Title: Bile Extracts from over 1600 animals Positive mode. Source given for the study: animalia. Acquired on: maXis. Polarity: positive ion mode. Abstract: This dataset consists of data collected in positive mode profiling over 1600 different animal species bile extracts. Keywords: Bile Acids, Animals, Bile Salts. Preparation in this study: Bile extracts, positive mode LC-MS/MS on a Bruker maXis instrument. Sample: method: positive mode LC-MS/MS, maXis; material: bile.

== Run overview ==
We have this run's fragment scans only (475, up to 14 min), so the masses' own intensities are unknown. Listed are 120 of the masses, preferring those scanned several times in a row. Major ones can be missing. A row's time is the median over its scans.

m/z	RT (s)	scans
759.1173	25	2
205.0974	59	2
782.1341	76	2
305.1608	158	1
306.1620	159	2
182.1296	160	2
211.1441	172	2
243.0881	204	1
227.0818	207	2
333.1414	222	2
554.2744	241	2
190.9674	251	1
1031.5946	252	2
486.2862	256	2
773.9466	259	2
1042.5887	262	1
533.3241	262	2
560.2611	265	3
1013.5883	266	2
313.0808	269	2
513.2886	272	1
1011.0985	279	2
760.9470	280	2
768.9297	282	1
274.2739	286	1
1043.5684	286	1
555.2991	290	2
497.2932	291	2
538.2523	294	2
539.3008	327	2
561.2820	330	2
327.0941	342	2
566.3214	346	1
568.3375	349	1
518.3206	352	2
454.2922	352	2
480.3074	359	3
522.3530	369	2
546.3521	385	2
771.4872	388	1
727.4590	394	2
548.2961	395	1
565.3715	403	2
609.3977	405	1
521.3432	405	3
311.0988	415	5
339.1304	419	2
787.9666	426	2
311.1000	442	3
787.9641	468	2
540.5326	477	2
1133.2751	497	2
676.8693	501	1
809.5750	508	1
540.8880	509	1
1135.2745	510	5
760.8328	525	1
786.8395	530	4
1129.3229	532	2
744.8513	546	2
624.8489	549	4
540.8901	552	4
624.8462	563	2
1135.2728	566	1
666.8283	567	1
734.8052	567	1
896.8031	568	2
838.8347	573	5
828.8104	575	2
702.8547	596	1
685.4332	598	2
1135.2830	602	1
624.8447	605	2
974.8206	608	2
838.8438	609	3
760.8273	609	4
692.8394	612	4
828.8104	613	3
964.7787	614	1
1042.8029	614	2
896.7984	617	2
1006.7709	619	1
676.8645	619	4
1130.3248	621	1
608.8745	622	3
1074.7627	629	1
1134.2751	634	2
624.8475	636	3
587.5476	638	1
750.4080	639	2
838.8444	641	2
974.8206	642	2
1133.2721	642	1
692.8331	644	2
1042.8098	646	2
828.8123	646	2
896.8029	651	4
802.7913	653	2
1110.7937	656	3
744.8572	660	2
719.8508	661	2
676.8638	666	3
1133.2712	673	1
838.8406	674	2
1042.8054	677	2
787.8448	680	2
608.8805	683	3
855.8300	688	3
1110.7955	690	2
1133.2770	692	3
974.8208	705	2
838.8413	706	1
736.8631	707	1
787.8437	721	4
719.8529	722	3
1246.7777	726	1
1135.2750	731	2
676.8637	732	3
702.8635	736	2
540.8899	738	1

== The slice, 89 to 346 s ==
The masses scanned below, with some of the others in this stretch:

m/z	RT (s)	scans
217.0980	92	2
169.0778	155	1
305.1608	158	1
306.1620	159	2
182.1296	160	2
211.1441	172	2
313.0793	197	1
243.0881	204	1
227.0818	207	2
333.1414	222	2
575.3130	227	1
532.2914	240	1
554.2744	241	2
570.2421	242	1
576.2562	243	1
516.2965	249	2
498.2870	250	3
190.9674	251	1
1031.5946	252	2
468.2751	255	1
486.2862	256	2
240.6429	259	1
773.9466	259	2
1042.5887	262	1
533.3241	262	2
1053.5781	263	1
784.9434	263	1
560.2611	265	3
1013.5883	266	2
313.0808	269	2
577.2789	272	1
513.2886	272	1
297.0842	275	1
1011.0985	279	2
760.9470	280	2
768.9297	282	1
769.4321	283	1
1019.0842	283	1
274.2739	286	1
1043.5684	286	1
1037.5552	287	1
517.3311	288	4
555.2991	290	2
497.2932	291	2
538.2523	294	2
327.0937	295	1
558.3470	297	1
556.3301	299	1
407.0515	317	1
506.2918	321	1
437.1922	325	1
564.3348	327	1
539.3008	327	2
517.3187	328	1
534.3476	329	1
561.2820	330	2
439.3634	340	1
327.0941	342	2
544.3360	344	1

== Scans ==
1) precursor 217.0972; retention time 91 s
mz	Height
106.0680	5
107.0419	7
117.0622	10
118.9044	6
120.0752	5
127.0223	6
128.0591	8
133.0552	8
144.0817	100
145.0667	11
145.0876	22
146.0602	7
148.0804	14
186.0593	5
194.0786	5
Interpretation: Likely formula C12H12N2O2 ([M+H]+, ion C12H13N2O2+).
Annotated peaks:
  146.0602 = C9H8NO+
  144.0817 = C10H10N+

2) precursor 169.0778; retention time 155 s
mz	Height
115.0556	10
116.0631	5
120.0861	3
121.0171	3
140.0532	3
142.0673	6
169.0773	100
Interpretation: Composition C11H9N2+; not identified further. This scan alone may not settle the call.

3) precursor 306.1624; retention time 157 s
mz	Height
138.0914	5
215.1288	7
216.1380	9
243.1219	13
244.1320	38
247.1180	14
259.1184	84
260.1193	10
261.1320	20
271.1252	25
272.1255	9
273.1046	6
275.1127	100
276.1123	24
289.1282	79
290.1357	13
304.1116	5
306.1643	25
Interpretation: Likely formula C15H20N4O3 ([M+H]+, ion C15H21N4O3+). The selected precursor is its M+1 isotope peak.

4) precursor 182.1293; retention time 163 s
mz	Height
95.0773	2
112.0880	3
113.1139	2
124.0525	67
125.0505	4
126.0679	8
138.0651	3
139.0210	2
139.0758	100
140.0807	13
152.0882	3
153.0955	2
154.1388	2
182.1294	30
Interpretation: Composition C9H16N3O+; not identified further. This scan alone may not settle the call. Some main peaks are unassigned, so the spectrum may be mixed.

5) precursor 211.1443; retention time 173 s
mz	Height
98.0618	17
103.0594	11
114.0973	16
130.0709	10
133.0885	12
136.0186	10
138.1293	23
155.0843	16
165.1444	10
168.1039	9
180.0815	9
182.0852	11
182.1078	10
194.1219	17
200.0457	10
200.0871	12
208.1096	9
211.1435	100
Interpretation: Composition C11H19N2O2+; not identified further. This scan alone may not settle the call.

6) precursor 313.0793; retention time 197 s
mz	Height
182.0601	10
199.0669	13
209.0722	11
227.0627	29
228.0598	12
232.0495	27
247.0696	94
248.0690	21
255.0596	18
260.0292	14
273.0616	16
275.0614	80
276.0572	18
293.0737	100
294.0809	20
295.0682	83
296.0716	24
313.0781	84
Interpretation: Likely formula C14H11F3N2O3 ([M+H]+, ion C14H12F3N2O3+).
Chance of each structure for C14H11F3N2O3 [M+H]+:
  5-Hydroxyflunixin, Cc1c(Nc2ncc(O)cc2C(=O)O)cccc1C(F)(F)F: 11%
  none of these: 89%
Annotated peaks:
  313.0781 = precursor
  295.0682 = C14H10F3N2O2+
  293.0737 = C14H11F2N2O3+
  260.0292 = C14H5F3NO+
  228.0598 = C14H8F2N+

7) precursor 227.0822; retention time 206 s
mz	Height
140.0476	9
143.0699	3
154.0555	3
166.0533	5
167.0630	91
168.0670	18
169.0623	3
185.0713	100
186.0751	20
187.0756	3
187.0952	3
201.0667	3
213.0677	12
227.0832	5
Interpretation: Likely methyl 9H-pyrido[3,4-b]indole-3-carboxylate, COC(=O)c1cc2c(cn1)[nH]c1ccccc12 (C13H10N2O2, [M+H]+).

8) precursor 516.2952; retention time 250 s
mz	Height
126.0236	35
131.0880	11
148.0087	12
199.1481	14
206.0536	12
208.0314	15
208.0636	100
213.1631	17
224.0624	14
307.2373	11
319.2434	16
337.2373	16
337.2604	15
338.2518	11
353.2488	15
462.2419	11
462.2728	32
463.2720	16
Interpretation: Likely formula C26H45NO7S ([M+H]+, ion C26H46NO7S+).
Chance of each structure for C26H45NO7S [M+H]+:
  CC(CCC(=O)NCCS(=O)(=O)O)C1C(O)CC2C3C(O)CC4CC(O)CCC4(C)C3CCC21C: 17%
  CC(CCC(=O)NCCS(=O)(=O)O)C1CCC2C3(O)CCC4CC(O)CCC4(C)C3CC(O)C12C: 10%
  Taurocholic acid, CC(CCC(=O)NCCS(=O)(=O)O)C1CCC2C3C(O)CC4CC(O)CCC4(C)C3CC(O)C12C: 4%
  none of these: 69%
Annotated peaks:
  463.2720 = C23H43O7S+
  213.1631 = C16H21+
  208.0636 = C7H14NO4S+
  199.1481 = C15H19+
  131.0880 = C7H15S+
  126.0236 = C2H8NO3S+

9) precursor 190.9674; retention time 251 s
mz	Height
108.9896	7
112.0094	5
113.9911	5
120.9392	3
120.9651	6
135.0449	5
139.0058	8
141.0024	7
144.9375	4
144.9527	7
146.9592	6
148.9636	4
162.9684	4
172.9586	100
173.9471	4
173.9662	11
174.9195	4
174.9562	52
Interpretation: Reads as inorganic or metal-containing ion.

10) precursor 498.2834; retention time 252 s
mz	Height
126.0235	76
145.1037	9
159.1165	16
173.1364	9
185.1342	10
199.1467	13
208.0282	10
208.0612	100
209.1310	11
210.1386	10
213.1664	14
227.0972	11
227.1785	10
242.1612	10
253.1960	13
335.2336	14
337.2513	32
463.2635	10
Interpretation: Ion formula probably C26H44NO6S+. Likely class: Steroids and steroid derivatives.
Annotated peaks:
  337.2513 = C24H33O+
  335.2336 = C24H31O+
  227.1785 = C17H23+
  213.1664 = C13H25S+
  209.1310 = C16H17+
  208.0282 = C6H10NO5S+
  199.1467 = C15H19+
  173.1364 = C10H21S+
  159.1165 = C12H15+
  145.1037 = C8H17S+
  126.0235 = C2H8NO3S+

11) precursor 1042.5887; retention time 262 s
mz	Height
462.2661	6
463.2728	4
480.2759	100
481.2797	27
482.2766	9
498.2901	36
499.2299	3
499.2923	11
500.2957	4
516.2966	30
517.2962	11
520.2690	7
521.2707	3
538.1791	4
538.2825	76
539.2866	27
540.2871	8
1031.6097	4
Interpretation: Ion formula probably C54H92NO14S2+. This ion alone may not settle the call.

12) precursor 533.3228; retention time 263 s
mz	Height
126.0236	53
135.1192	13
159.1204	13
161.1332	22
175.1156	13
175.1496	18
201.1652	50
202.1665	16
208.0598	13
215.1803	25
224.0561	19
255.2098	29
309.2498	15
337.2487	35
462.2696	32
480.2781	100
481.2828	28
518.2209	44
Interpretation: Tentatively CC(CC(O)C(=O)NCCS(=O)(=O)O)C1CCC2C3C(O)CC4CC(O)CCC4(C)C3CCC12C (C26H45NO7S, [M+NH4]+). Likely class: Steroids and steroid derivatives.
Chance of each structure for C26H45NO7S [M+NH4]+:
  CC(CC(O)C(=O)NCCS(=O)(=O)O)C1CCC2C3C(O)CC4CC(O)CCC4(C)C3CCC12C: 57%
  CC(O)(CCC(=O)NCCS(=O)(=O)O)C1CCC2C3C(O)CC4CC(O)CCC4(C)C3CCC21C (in silico): 3%
  none of these: 40%
Annotated peaks:
  480.2781 = C26H42NO5S+
  462.2696 = C26H40NO4S+
  309.2498 = C18H33N2O2+
  255.2098 = C19H27+
  208.0598 = C10H10NO4+
  175.1156 = C9H19OS+
  161.1332 = C12H17+
  159.1204 = C9H19S+
  126.0236 = C2H8NO3S+

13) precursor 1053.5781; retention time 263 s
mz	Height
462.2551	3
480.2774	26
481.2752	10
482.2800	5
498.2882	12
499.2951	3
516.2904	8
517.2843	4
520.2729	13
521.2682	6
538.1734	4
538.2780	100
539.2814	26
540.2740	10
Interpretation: Comes out with scan 12, and together they fit one molecule, C26H45NO7S, as [M+NH4]+ there and [2M+Na]+ here. That would make the ion C52H90N2NaO14S2+.

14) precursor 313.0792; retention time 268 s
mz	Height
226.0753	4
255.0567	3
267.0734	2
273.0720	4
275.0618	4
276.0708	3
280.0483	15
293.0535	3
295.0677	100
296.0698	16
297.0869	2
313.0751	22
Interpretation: Likely 5-Hydroxyflunixin, Cc1c(Nc2ncc(O)cc2C(=O)O)cccc1C(F)(F)F (C14H11F3N2O3, [M+H]+). Likely class: Benzene and substituted derivatives.
Chance of each structure for C14H11F3N2O3 [M+H]+:
  5-Hydroxyflunixin, Cc1c(Nc2ncc(O)cc2C(=O)O)cccc1C(F)(F)F: 89%
  none of these: 11%
Annotated peaks:
  295.0677 = C14H10F3N2O2+

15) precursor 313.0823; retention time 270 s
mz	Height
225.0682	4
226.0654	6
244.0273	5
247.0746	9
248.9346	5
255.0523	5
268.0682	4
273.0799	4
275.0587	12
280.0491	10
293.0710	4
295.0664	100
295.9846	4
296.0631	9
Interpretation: Likely 5-Hydroxyflunixin, Cc1c(Nc2ncc(O)cc2C(=O)O)cccc1C(F)(F)F (C14H11F3N2O3, [M+H]+). This scan alone may not settle the call.
Chance of each structure for C14H11F3N2O3 [M+H]+:
  5-Hydroxyflunixin, Cc1c(Nc2ncc(O)cc2C(=O)O)cccc1C(F)(F)F: 82%
  none of these: 18%
Annotated peaks:
  295.0664 = C14H10F3N2O2+
  247.0746 = C14H12FO3+
  225.0682 = C10H10FN2O3+

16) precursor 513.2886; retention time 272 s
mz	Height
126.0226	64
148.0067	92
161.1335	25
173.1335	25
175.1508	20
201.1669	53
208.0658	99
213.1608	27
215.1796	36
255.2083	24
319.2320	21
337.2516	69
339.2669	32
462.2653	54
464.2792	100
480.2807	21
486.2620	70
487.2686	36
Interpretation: Ion formula probably C27H45O7S+. This scan alone may not settle the call.
Annotated peaks:
  487.2686 = C25H43O7S+
  339.2669 = C24H35O+
  319.2320 = C17H35O3S+
  255.2083 = C19H27+
  215.1796 = C16H23+
  201.1669 = C12H25S+
  175.1508 = C10H23S+
  161.1335 = C12H17+

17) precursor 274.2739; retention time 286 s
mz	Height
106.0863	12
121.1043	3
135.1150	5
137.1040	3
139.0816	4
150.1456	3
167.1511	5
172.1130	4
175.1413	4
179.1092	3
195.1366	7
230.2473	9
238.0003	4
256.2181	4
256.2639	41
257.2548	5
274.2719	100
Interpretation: Ion formula probably C16H36NO2+.
Annotated peaks:
  274.2719 = precursor
  256.2639 = C16H34NO+
  230.2473 = C14H32NO+
  135.1150 = C10H15+
  106.0863 = C4H12NO2+

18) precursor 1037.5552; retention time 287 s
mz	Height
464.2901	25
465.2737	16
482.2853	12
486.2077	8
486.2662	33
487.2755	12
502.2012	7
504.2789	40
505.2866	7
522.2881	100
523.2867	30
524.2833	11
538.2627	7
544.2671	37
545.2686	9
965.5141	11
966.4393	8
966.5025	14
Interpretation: Ion formula probably C52H90KN2O12S2+. This ion alone may not settle the call. Some main peaks are unassigned, so the spectrum may be mixed.

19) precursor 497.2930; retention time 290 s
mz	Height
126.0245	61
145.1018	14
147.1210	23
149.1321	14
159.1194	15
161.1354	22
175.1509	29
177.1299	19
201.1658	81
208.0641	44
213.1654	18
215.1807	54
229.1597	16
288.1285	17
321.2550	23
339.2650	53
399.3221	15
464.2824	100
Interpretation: Likely formula C27H48O8S ([M+H-2H2O]+, ion C27H45O6S+). Likely class: Steroids and steroid derivatives. This scan alone may not settle the call.
Chance of each structure for C27H48O8S [M+H-2H2O]+:
  CC(COS(=O)(=O)O)C(O)CCC(C)C1CCC2C3C(O)CC4CC(O)CCC4(C)C3CC(O)C12C: 4%
  CC(CO)C(CCC(C)C1CCC2C3C(O)CC4CC(O)CCC4(C)C3CC(O)C12C)OS(=O)(=O)O (in silico): 4%
  5b-Cyprinol sulfate, CC(CCCC(CO)COS(=O)(=O)O)C1CCC2C3C(O)CC4CC(O)CCC4(C)C3CC(O)C12C: 3%
  none of these: 89%
Annotated peaks:
  399.3221 = C27H43O2+
  339.2650 = C24H35O+
  321.2550 = C24H33+
  177.1299 = C9H21OS+
  175.1509 = C10H23S+
  161.1354 = C9H21S+
  159.1194 = C9H19S+
  149.1321 = C11H17+
  147.1210 = C8H19S+
  145.1018 = C11H13+

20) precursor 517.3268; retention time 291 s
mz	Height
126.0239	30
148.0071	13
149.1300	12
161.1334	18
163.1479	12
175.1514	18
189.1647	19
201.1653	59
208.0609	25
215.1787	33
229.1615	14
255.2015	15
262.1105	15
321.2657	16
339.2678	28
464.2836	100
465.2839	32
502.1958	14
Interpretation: Tentative: Taurochenodeoxycholic acid (C26H45NO6S, [M+NH4]+), CC(CCC(O)=NCCS(=O)(=O)O)C1CCC2C3C(O)CC4CC(O)CCC4(C)C3CCC12C, or a close isomer.
Annotated peaks:
  464.2836 = C26H42NO4S+
  262.1105 = C11H20NO4S+
  229.1615 = C13H25OS+
  215.1787 = C16H23+
  208.0609 = C10H10NO4+
  175.1514 = C10H23S+
  163.1479 = C12H19+
  161.1334 = C12H17+
  149.1300 = C6H17N2O2+

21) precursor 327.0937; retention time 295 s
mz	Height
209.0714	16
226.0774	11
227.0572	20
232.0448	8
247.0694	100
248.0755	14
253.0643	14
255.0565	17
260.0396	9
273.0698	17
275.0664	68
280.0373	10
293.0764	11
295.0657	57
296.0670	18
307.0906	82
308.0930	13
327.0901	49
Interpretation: Ion formula probably C15H14F3N2O3+.
Annotated peaks:
  307.0906 = C15H13F2N2O3+
  295.0657 = C14H10F3N2O2+
  275.0664 = C11H10F3N2O3+
  273.0698 = C13H12F3O3+
  255.0565 = C11H9F2N2O3+
  253.0643 = C13H11F2O3+

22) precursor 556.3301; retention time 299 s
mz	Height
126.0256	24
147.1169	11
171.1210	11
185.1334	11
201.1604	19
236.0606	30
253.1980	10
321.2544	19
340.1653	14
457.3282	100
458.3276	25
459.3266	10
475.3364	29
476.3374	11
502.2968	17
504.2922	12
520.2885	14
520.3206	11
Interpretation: Ion formula probably C29H50NO7S+. Likely class: Steroids and steroid derivatives.
Annotated peaks:
  520.3206 = C29H46NO7+
  502.2968 = C29H44NO4S+
  475.3364 = C29H47O5+
  459.3266 = C25H47O7+
  457.3282 = C29H45O4+
  253.1980 = C16H29S+
  236.0606 = C8H14NO5S+
  171.1210 = C10H19S+
  147.1169 = C11H15+

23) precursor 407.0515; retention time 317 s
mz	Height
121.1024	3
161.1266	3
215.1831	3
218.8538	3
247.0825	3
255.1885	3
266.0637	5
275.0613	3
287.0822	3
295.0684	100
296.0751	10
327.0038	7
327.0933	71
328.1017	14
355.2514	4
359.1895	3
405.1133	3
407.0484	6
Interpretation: Precursor loses SO3 to 327.0933. Formula candidates: C12H20KN2O9S+, score 0.23.

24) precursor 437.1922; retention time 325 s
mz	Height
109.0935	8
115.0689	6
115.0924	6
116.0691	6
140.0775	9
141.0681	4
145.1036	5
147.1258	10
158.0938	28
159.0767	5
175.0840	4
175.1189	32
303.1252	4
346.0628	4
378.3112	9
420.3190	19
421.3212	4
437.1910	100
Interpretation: Ion formula probably C24H30NaO6+. This scan alone may not settle the call.

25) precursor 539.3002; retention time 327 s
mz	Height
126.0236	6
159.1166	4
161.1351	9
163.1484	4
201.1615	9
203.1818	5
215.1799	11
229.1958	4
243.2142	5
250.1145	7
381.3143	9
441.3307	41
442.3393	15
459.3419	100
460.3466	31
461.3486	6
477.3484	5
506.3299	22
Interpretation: Likely formula C27H48O7S ([M+Na]+, ion C27H48NaO7S+). Likely class: Steroids and steroid derivatives.
Annotated peaks:
  459.3419 = C27H48NaO4+
  441.3307 = C27H46NaO3+
  243.2142 = C15H31S+
  203.1818 = C12H27S+
  163.1484 = C12H19+
  161.1351 = C9H21S+
  159.1166 = C12H15+

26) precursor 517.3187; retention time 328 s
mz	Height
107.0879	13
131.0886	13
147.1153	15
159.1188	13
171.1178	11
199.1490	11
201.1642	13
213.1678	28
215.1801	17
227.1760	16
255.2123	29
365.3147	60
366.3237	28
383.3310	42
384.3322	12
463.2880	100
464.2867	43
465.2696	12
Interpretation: Appears at about the same time as scan 25, and the two masses fit one molecule, C27H48O7S, as [M+Na]+ there and [M+H]+ here. So this ion is probably C27H49O7S+.
Chance of each structure for C27H48O7S [M+H]+:
  CC(CCCC(C)C1CCC2C3C(O)CC4CC(O)CCC4(C)C3CC(O)C12C)COS(=O)(=O)O (in silico): 13%
  none of these: 87%
Annotated peaks:
  465.2696 = C26H41O5S+
  463.2880 = C27H43O4S+
  383.3310 = C24H47OS+
  213.1678 = C13H25S+
  201.1642 = C15H21+
  171.1178 = C13H15+
  159.1188 = C9H19S+
  147.1153 = C11H15+
  131.0886 = C7H15S+

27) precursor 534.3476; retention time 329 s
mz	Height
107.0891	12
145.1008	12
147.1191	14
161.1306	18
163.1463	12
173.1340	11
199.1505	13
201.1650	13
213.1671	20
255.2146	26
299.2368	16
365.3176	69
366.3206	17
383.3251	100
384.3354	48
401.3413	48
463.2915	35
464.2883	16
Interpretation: Elutes with scan 25, and together they fit one molecule, C27H48O7S, as [M+Na]+ there and [M+NH4]+ here. So this ion is probably C27H52NO7S+.
Annotated peaks:
  463.2915 = C27H43O4S+
  401.3413 = C24H49O2S+
  299.2368 = C18H35OS+
  255.2146 = C16H31S+
  213.1671 = C13H25S+
  199.1505 = C12H23S+
  163.1463 = C12H19+
  161.1306 = C12H17+
  147.1191 = C8H19S+
  145.1008 = C11H13+

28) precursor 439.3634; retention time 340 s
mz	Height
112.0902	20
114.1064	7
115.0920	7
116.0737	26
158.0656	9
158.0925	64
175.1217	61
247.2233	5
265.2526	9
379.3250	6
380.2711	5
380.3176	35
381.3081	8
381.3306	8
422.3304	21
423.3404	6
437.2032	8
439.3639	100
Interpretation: Composition C24H47N4O3+; not identified further. This scan alone may not settle the call.
Annotated peaks:
  439.3639 = precursor
  381.3081 = C22H41N2O3+
  380.3176 = C23H42NO3+
  265.2526 = C18H33O+
  175.1217 = C11H15N2+
  158.0925 = C6H12N3O2+

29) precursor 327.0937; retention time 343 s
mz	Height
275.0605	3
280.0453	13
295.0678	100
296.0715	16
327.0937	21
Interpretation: Likely formula C15H13F3N2O3 ([M+H]+, ion C15H14F3N2O3+).
Chance of each structure for C15H13F3N2O3 [M+H]+:
  COC(=O)c1cccnc1Nc1ccc(OC)c(C(F)(F)F)c1: 46%
  none of these: 54%
Annotated peaks:
  327.0937 = precursor
  295.0678 = C14H10F3N2O2+

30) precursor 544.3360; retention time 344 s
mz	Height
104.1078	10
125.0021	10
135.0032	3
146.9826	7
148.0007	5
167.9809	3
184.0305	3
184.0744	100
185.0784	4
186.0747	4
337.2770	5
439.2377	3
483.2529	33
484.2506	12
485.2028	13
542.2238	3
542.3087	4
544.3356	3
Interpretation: Probably LPC 20:4, C28H50NO7P, as [M+H]+.
Annotated peaks:
  544.3356 = precursor
  337.2770 = C21H37O3+
  146.9826 = C4H4O4P+
  104.1078 = C5H14NO+

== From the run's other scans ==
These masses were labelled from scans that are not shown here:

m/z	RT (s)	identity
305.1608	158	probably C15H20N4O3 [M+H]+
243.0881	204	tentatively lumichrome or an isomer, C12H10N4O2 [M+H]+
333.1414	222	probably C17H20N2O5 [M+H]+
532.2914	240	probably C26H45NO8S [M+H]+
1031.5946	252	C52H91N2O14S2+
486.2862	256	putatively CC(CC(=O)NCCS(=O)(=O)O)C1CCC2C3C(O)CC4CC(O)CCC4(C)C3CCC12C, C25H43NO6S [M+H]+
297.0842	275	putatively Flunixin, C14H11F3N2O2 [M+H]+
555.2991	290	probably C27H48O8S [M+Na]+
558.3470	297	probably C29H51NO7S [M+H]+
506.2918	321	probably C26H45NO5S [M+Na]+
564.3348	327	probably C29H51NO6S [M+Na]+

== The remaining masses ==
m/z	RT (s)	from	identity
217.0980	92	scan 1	probably C12H12N2O2 [M+H]+
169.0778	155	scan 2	probably C11H9N2+
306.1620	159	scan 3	perhaps an isotope peak of C15H21N4O3+
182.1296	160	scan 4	probably C9H16N3O+ (the spectrum may be mixed)
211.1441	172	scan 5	probably C11H19N2O2+
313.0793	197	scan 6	probably C14H11F3N2O3 [M+H]+
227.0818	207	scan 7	likely methyl 9H-pyrido[3,4-b]indole-3-carboxylate, C13H10N2O2 [M+H]+
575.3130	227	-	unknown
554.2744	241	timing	probably [M+Na]+ of the molecule that gives 532.2914 (C26H45NO8S)
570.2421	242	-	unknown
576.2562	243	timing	probably [M+2Na-H]+ of the molecule that gives 532.2914 (C26H45NO8S)
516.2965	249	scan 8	probably C26H45NO7S [M+H]+
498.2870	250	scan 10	tentatively C26H44NO6S+
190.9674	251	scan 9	probably an inorganic or metal-containing ion
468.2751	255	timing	probably [M+H-H2O]+ of the molecule that gives 486.2862 (C25H43NO6S)
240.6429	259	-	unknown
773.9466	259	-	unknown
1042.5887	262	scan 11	tentatively C54H92NO14S2+
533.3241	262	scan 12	tentatively CC(CC(O)C(=O)NCCS(=O)(=O)O)C1CCC2C3C(O)CC4CC(O)CCC4(C)C3CCC12C, C26H45NO7S [M+NH4]+
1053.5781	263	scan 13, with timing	probably [2M+Na]+ of the molecule that gives 533.3241 (C26H45NO7S)
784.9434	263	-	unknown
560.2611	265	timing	probably [M+2Na-H]+ of the molecule that gives 533.3241 (C26H45NO7S)
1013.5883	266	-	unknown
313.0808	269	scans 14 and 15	likely 5-Hydroxyflunixin, C14H11F3N2O3 [M+H]+
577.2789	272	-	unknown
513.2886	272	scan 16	tentatively C27H45O7S+
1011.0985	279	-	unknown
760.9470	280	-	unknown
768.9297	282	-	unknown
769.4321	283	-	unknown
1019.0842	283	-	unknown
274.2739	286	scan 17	tentatively C16H36NO2+
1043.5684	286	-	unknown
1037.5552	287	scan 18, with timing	probably [2M+K]+ of the molecule that gives 517.3311 (tentatively Taurochenodeoxycholic acid or an isomer)
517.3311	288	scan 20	tentatively Taurochenodeoxycholic acid or an isomer, C26H45NO6S [M+NH4]+
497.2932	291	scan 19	probably C27H48O8S [M+H-2H2O]+
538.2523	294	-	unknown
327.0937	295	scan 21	tentatively C15H14F3N2O3+
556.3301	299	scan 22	tentatively C29H50NO7S+
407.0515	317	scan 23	unknown
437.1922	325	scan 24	tentatively C24H30NaO6+
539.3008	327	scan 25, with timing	probably [M+Na]+ of the molecule that gives 517.3187 (C27H48O7S)
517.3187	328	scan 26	probably C27H48O7S [M+H]+
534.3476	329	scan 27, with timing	probably [M+NH4]+ of the molecule that gives 517.3187 (C27H48O7S)
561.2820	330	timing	probably [M+2Na-H]+ of the molecule that gives 517.3187 (C27H48O7S)
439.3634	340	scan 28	probably C24H47N4O3+
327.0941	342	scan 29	probably C15H13F3N2O3 [M+H]+
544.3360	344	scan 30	likely LPC 20:4, C28H50NO7P [M+H]+

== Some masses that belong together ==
- At 240 s, 3 masses probably come from one molecule, C26H45NO8S: 532.2914 [M+H]+, 554.2744 [M+Na]+ and 576.2562 [M+2Na-H]+.
- At 256 s, 2 masses probably come from one molecule, putatively CC(CC(=O)NCCS(=O)(=O)O)C1CCC2C3C(O)CC4CC(O)CCC4(C)C3CCC12C (C25H43NO6S): 486.2862 [M+H]+ and 468.2751 [M+H-H2O]+.
- At 262 s, 3 masses probably come from one molecule, tentatively CC(CC(O)C(=O)NCCS(=O)(=O)O)C1CCC2C3C(O)CC4CC(O)CCC4(C)C3CCC12C (C26H45NO7S): 533.3241 [M+NH4]+, 560.2611 [M+2Na-H]+ and 1053.5781 [2M+Na]+.
- At 288 s, 2 masses probably come from one molecule, tentatively Taurochenodeoxycholic acid or an isomer (C26H45NO6S): 517.3311 [M+NH4]+ and 1037.5552 [2M+K]+.
- At 328 s, 4 masses probably come from one molecule, C27H48O7S: 517.3187 [M+H]+, 539.3008 [M+Na]+, 534.3476 [M+NH4]+ and 561.2820 [M+2Na-H]+.